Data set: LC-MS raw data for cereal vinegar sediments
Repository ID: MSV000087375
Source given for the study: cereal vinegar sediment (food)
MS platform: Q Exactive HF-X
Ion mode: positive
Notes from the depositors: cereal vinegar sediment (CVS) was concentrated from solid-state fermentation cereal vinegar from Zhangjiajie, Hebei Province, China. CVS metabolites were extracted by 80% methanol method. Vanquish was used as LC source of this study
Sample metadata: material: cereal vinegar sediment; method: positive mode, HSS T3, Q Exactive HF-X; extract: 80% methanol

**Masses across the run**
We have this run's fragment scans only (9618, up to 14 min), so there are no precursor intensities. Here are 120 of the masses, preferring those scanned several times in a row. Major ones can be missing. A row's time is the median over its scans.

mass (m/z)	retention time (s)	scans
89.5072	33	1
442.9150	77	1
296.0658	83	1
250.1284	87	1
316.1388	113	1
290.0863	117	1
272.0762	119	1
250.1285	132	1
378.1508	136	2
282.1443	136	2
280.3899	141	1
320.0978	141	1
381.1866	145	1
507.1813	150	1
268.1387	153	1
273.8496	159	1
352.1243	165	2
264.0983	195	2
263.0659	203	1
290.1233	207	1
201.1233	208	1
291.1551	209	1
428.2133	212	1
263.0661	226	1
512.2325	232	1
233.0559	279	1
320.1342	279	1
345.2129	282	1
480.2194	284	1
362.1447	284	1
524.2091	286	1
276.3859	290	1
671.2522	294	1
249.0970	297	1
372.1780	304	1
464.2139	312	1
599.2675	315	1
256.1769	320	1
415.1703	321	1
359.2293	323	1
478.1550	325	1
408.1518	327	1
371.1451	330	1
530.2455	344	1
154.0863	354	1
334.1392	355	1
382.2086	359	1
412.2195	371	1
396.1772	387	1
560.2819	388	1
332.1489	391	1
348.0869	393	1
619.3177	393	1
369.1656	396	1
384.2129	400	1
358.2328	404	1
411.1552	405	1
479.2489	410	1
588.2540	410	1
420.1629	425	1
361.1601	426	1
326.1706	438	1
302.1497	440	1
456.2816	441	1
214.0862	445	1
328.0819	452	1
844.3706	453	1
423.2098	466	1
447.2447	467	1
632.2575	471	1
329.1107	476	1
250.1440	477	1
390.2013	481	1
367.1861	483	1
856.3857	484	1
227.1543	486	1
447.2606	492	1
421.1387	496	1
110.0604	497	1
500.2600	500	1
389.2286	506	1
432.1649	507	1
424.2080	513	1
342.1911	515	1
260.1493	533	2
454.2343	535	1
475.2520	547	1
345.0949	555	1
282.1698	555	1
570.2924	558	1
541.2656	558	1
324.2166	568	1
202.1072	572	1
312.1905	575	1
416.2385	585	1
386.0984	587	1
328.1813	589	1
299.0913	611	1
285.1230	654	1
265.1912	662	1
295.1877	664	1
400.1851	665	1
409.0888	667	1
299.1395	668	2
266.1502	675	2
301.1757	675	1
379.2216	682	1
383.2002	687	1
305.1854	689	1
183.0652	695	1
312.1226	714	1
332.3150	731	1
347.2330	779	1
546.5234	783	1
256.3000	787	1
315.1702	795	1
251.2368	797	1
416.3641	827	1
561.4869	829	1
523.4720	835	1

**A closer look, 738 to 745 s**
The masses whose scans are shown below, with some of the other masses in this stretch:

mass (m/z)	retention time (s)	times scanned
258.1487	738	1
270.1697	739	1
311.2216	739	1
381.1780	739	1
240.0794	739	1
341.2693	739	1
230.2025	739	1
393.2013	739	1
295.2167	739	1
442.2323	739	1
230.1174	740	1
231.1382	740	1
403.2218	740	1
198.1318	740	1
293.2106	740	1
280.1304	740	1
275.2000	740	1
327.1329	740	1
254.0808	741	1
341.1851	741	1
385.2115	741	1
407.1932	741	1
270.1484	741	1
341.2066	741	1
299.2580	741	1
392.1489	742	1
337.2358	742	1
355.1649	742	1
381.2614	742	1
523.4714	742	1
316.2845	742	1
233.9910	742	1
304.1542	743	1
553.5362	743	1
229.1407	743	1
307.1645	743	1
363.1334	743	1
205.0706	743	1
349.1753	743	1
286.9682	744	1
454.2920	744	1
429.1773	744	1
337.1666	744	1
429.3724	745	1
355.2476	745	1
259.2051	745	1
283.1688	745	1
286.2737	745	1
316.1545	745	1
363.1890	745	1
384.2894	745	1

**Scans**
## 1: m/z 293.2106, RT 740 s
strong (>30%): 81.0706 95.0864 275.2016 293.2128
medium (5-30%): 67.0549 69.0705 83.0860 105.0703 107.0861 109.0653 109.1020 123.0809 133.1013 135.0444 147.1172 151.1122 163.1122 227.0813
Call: Composition C18H29O3+; not identified further.
Peak formulas, by exact mass:
- 67.0549 C5H7+
- 69.0705 C5H9+
- 81.0706 C6H9+
- 83.0860 C6H11+
- 95.0864 C7H11+
- 105.0703 C8H9+
- 107.0861 C8H11+
- 109.0653 C7H9O+
- 109.1020 C8H13+
- 123.0809 C8H11O+
- 133.1013 C10H13+
- 135.0444 C8H7O2+
- 147.1172 C11H15+
- 151.1122 C10H15O+
- 163.1122 C11H15O+
- 275.2016 C18H27O2+ (H2O lost)
- 293.2128 precursor

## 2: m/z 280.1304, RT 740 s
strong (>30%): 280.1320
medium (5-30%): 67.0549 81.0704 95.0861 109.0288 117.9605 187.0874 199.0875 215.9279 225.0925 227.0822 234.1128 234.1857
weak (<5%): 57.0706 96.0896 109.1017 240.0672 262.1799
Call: Composition C16H19NNaO2+; not identified further. This ion alone may not settle the call.

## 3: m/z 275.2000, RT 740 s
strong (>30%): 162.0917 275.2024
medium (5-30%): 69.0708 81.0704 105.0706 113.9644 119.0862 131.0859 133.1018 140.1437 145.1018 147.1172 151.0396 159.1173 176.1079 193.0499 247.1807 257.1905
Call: Composition C18H27O2+; not identified further.
Peak formulas, by exact mass:
- 69.0708 C5H9+
- 81.0704 C6H9+
- 105.0706 C8H9+
- 119.0862 C9H11+
- 131.0859 C10H11+
- 133.1018 C10H13+
- 145.1018 C11H13+
- 147.1172 C11H15+
- 159.1173 C12H15+
- 257.1905 C18H25O+ (H2O lost)
- 275.2024 precursor

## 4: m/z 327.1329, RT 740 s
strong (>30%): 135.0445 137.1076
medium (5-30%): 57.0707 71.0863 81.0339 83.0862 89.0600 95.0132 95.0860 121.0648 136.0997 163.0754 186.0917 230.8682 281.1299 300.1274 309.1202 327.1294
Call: Ion formula probably C16H20N2NaO4+. This ion alone may not settle the call.
Peak formulas, by exact mass:
- 57.0707 C4H9+
- 71.0863 C5H11+
- 81.0339 C5H5O+
- 83.0862 C6H11+
- 95.0132 C5H3O2+
- 95.0860 C7H11+
- 121.0648 C8H9O+
- 135.0445 C8H7O2+
- 136.0997 C8H12N2+•
- 137.1076 C8H13N2+
- 163.0754 C10H11O2+
- 186.0917 C12H12NO+
- 327.1294 precursor

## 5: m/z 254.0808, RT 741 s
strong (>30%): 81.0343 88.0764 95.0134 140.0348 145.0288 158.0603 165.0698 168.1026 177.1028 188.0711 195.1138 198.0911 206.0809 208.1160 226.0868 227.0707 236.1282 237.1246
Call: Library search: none. Tentative formulas, best first: C15H12NO3+ 0.68. The first would be C15H11NO3 as [M+H]+. Under C15H12NO3+: fragment formulas: 227.0707 C14H11O3+, 226.0868 C14H12NO2+, 188.0711 C11H10NO2+, 165.0698 C13H9+, 158.0603 C10H8NO+, 145.0288 C9H5O2+, 140.0348 C6H6NO3+, 95.0134 C5H3O2+, 81.0343 C5H5O+. Mass differences fit HCN to 227.0707, CO to 226.0868.

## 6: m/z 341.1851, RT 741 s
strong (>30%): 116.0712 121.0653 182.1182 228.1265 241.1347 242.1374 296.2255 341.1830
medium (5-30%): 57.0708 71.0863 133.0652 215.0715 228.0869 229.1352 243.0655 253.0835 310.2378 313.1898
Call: Ion formula probably C20H25N2O3+.
Peak formulas, by exact mass:
- 57.0708 C4H9+
- 71.0863 C5H11+
- 116.0712 C5H10NO2+
- 121.0653 C8H9O+
- 133.0652 C9H9O+
- 182.1182 C10H16NO2+
- 215.0715 C13H11O3+
- 228.1265 C14H16N2O+•
- 229.1352 C14H17N2O+
- 241.1347 C15H17N2O+

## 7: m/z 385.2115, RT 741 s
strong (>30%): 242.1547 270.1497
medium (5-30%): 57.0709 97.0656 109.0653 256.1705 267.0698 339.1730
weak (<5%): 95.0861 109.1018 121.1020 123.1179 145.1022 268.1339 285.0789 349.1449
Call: Ion formula probably C22H29N2O4+.
Peak formulas, by exact mass:
- 57.0709 C4H9+
- 95.0861 C7H11+
- 97.0656 C6H9O+
- 109.0653 C7H9O+
- 109.1018 C8H13+
- 121.1020 C9H13+
- 123.1179 C9H15+
- 145.1022 C11H13+
- 242.1547 C16H20NO+
- 256.1705 C17H22NO+
- 268.1339 C17H18NO2+
- 270.1497 C17H20NO2+
- 339.1730 C20H23N2O3+ (C2H6O lost)

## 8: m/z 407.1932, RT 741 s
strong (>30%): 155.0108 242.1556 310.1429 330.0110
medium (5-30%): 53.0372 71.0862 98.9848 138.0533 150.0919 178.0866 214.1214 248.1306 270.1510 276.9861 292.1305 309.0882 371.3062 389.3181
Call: Likely formula C22H28N2O4 ([M+Na]+, ion C22H28N2NaO4+). This ion alone may not settle the call.
Peak formulas, by exact mass:
- 71.0862 C5H11+
- 138.0533 C5H9NNaO2+
- 150.0919 C9H12NO+
- 178.0866 C10H12NO2+
- 214.1214 C12H17NNaO+
- 242.1556 C16H20NO+
- 270.1510 C17H20NO2+
- 310.1429 C17H21NNaO3+ (C5H7NO lost)

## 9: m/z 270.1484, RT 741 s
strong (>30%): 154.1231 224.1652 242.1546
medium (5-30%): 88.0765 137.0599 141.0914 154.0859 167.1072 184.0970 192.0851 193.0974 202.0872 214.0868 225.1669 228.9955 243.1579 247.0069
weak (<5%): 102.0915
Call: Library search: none. Formula: undetermined. Mass differences fit CO to 242.1546, C4H8 to 214.0868. Small ions: 154.1231 C9H16NO+, 141.0914 C8H13O2+, 88.0765 C4H10NO+.

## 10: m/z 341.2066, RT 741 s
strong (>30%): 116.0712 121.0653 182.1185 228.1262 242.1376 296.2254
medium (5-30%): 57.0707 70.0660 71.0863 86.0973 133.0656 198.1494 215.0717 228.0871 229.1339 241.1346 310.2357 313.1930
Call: Ion formula probably C17H29N2O5+. This ion alone may not settle the call.
Peak formulas, by exact mass:
- 57.0707 C4H9+
- 70.0660 C4H8N+
- 71.0863 C5H11+
- 86.0973 C5H12N+
- 116.0712 C5H10NO2+
- 121.0653 C8H9O+
- 133.0656 C9H9O+
- 182.1185 C10H16NO2+
- 198.1494 C11H20NO2+
- 228.0871 C10H14NO5+
- 228.1262 C14H16N2O+•
- 229.1339 C14H17N2O+
- 241.1346 C15H17N2O+

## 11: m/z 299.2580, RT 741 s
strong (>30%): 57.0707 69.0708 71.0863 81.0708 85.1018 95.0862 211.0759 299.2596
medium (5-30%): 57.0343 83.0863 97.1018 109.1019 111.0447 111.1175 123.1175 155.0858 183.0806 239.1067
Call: Composition C18H35O3+; not identified further. Likely class: Glycerolipids.
Peak formulas, by exact mass:
- 57.0343 C3H5O+
- 57.0707 C4H9+
- 69.0708 C5H9+
- 71.0863 C5H11+
- 81.0708 C6H9+
- 83.0863 C6H11+
- 85.1018 C6H13+
- 95.0862 C7H11+
- 97.1018 C7H13+
- 109.1019 C8H13+
- 111.0447 C6H7O2+
- 111.1175 C8H15+
- 123.1175 C9H15+
- 299.2596 precursor

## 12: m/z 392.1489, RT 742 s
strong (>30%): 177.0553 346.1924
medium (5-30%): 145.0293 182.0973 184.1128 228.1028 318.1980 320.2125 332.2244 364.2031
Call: Likely formula C23H21NO5 ([M+H]+, ion C23H22NO5+).
Peak formulas, by exact mass:
- 145.0293 C9H5O2+
- 177.0553 C10H9O3+
- 182.0973 C13H12N+
- 184.1128 C13H14N+
- 228.1028 C14H14NO2+

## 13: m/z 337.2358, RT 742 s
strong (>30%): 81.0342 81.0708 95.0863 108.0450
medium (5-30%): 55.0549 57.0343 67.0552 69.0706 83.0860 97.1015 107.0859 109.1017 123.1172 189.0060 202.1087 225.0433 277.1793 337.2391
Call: Ion formula probably C20H33O4+. A better scan would help confirm this.
Peak formulas, by exact mass:
- 55.0549 C4H7+
- 57.0343 C3H5O+
- 67.0552 C5H7+
- 69.0706 C5H9+
- 81.0342 C5H5O+
- 81.0708 C6H9+
- 83.0860 C6H11+
- 95.0863 C7H11+
- 97.1015 C7H13+
- 107.0859 C8H11+
- 109.1017 C8H13+
- 123.1172 C9H15+
- 337.2391 precursor

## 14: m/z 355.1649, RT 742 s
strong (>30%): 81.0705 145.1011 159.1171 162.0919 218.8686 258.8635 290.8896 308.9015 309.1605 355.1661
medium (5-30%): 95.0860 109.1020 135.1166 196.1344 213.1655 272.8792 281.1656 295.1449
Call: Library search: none. Formula: undetermined. Mass differences fit CH2O2 to 309.1605, C2H4O2 to 295.1449, C2H2O3 to 281.1656. Small ions: 159.1171 C12H15+, 109.1020 C8H13+, 95.0860 C7H11+, 81.0705 C6H9+.

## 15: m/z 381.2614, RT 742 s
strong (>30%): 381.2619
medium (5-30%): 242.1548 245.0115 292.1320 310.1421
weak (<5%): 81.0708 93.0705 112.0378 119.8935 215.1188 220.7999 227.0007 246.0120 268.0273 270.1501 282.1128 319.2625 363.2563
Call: Composition C20H38NaO5+; not identified further. This ion alone may not settle the call.

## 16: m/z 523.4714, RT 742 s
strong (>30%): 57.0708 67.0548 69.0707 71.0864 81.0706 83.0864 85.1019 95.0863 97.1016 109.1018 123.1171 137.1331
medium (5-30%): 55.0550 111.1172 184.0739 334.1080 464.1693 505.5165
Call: Likely formula C33H64O5 ([M+H-H2O]+, ion C33H63O4+). Likely class: Glycerolipids.
Peak formulas, by exact mass:
- 55.0550 C4H7+
- 57.0708 C4H9+
- 67.0548 C5H7+
- 69.0707 C5H9+
- 71.0864 C5H11+
- 81.0706 C6H9+
- 83.0864 C6H11+
- 85.1019 C6H13+
- 95.0863 C7H11+
- 97.1016 C7H13+
- 109.1018 C8H13+
- 111.1172 C8H15+
- 123.1171 C9H15+
- 137.1331 C10H17+

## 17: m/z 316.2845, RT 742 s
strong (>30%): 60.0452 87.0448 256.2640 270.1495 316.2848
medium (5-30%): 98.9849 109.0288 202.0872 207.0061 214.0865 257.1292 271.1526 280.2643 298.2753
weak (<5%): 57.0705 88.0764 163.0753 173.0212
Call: Composition C18H38NO3+; not identified further. This ion alone may not settle the call.

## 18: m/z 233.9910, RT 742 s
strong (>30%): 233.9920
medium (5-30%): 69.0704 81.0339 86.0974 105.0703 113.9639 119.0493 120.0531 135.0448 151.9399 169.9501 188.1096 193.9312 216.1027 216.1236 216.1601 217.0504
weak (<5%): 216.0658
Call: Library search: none. Formula: undetermined.

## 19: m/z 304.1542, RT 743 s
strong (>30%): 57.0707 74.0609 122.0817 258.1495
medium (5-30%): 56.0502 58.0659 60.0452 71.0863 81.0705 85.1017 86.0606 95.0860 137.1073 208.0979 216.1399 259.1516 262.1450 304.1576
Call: Composition C17H22NO4+; not identified further.
Peak formulas, by exact mass:
- 56.0502 C3H6N+
- 57.0707 C4H9+
- 58.0659 C3H8N+
- 60.0452 C2H6NO+
- 71.0863 C5H11+
- 74.0609 C3H8NO+
- 81.0705 C6H9+
- 85.1017 C6H13+
- 86.0606 C4H8NO+
- 95.0860 C7H11+
- 122.0817 C4H12NO3+
- 208.0979 C11H14NO3+ (C6H8O lost)
- 216.1399 C14H18NO+ (C3H4O3 lost)
- 258.1495 C16H20NO2+ (CH2O2 lost)
- 262.1450 C15H20NO3+ (C2H2O lost)
- 304.1576 precursor

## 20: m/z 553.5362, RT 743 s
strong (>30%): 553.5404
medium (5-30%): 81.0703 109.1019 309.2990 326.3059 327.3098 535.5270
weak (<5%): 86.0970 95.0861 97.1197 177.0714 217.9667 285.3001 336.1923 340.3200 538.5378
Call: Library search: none. Formula: undetermined. Mass differences fit H2O to 535.5270. Small ions: 109.1019 C8H13+, 95.0861 C7H11+, 86.0970 C5H12N+, 81.0703 C6H9+.

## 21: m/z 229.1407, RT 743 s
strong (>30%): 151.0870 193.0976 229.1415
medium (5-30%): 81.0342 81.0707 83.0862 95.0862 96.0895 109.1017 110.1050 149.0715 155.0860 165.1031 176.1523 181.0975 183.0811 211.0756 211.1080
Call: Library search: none. Formula: undetermined.

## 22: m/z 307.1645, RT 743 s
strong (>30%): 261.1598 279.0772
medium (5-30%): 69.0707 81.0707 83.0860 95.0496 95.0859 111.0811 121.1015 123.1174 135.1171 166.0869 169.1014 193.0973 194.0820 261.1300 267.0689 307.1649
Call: Composition C16H23N2O4+; not identified further.
Peak formulas, by exact mass:
- 69.0707 C5H9+
- 81.0707 C6H9+
- 83.0860 C6H11+
- 95.0496 C6H7O+
- 95.0859 C7H11+
- 111.0811 C7H11O+
- 121.1015 C9H13+
- 123.1174 C9H15+
- 135.1171 C10H15+
- 166.0869 C9H12NO2+
- 169.1014 C13H13+
- 193.0973 C10H13N2O2+
- 194.0820 C10H12NO3+
- 307.1649 precursor

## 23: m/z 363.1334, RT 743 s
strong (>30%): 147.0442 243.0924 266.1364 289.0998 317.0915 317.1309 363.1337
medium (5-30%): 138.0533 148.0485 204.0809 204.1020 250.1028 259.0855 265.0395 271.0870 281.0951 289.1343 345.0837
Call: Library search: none. Formula: undetermined. Mass differences fit C2H2O3 to 289.1343.

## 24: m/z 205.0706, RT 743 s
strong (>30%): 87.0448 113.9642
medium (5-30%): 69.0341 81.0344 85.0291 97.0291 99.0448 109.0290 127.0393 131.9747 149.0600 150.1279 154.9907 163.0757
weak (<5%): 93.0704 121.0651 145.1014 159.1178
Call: Likely formula C8H12O6 ([M+H]+, ion C8H13O6+).

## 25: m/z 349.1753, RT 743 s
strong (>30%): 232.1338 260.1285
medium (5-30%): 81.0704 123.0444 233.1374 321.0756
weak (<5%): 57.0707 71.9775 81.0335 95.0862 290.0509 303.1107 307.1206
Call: Ion formula probably C18H25N2O5+. Likely class: Carboxylic acids and derivatives.
Peak formulas, by exact mass:
- 57.0707 C4H9+
- 81.0335 C5H5O+
- 81.0704 C6H9+
- 95.0862 C7H11+
- 123.0444 C7H7O2+
- 232.1338 C14H18NO2+
- 260.1285 C15H18NO3+ (C3H7NO2 lost)

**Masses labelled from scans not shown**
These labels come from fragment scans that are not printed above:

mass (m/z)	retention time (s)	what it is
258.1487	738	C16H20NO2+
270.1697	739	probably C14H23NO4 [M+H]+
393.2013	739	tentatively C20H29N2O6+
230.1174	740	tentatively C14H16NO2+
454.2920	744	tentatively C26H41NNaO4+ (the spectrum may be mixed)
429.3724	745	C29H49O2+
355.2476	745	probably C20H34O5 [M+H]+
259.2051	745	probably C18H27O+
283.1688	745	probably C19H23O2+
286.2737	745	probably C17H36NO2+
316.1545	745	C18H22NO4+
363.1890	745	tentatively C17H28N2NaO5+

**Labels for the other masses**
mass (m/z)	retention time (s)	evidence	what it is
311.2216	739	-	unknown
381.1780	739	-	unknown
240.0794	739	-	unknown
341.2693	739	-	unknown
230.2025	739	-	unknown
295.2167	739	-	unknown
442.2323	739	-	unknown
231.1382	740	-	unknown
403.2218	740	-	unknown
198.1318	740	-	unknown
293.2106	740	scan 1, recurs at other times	C18H29O3+ (perhaps background, or a peak's tail)
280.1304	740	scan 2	probably C16H19NNaO2+
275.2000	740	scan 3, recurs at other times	C18H27O2+ (perhaps background, or a peak's tail)
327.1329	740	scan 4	tentatively C16H20N2NaO4+
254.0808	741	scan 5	unknown
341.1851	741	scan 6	tentatively C20H25N2O3+
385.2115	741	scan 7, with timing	probably [M+H]+ of the molecule that gives 407.1932 (C22H28N2O4)
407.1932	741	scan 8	probably C22H28N2O4 [M+Na]+
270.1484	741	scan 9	unknown
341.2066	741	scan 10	tentatively C17H29N2O5+
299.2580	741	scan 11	C18H35O3+
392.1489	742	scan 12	probably C23H21NO5 [M+H]+
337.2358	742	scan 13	tentatively C20H33O4+
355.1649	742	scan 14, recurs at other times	unknown (perhaps background, or a peak's tail)
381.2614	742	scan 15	probably C20H38NaO5+
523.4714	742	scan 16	probably C33H64O5 [M+H-H2O]+
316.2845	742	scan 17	probably C18H38NO3+
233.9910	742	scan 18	unknown
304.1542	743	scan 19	C17H22NO4+
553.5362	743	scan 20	unknown
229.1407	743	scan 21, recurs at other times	unknown (perhaps background, or a peak's tail)
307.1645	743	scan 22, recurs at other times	C16H23N2O4+ (perhaps background, or a peak's tail)
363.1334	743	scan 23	unknown
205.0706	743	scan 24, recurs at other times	probably C8H12O6 [M+H]+ (perhaps background, or a peak's tail)
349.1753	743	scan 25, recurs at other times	tentatively C18H25N2O5+ (perhaps background, or a peak's tail)
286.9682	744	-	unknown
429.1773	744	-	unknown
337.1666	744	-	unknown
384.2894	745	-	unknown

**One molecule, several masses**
- At 741 s, 2 masses probably come from one molecule, C22H28N2O4: 407.1932 [M+Na]+ and 385.2115 [M+H]+.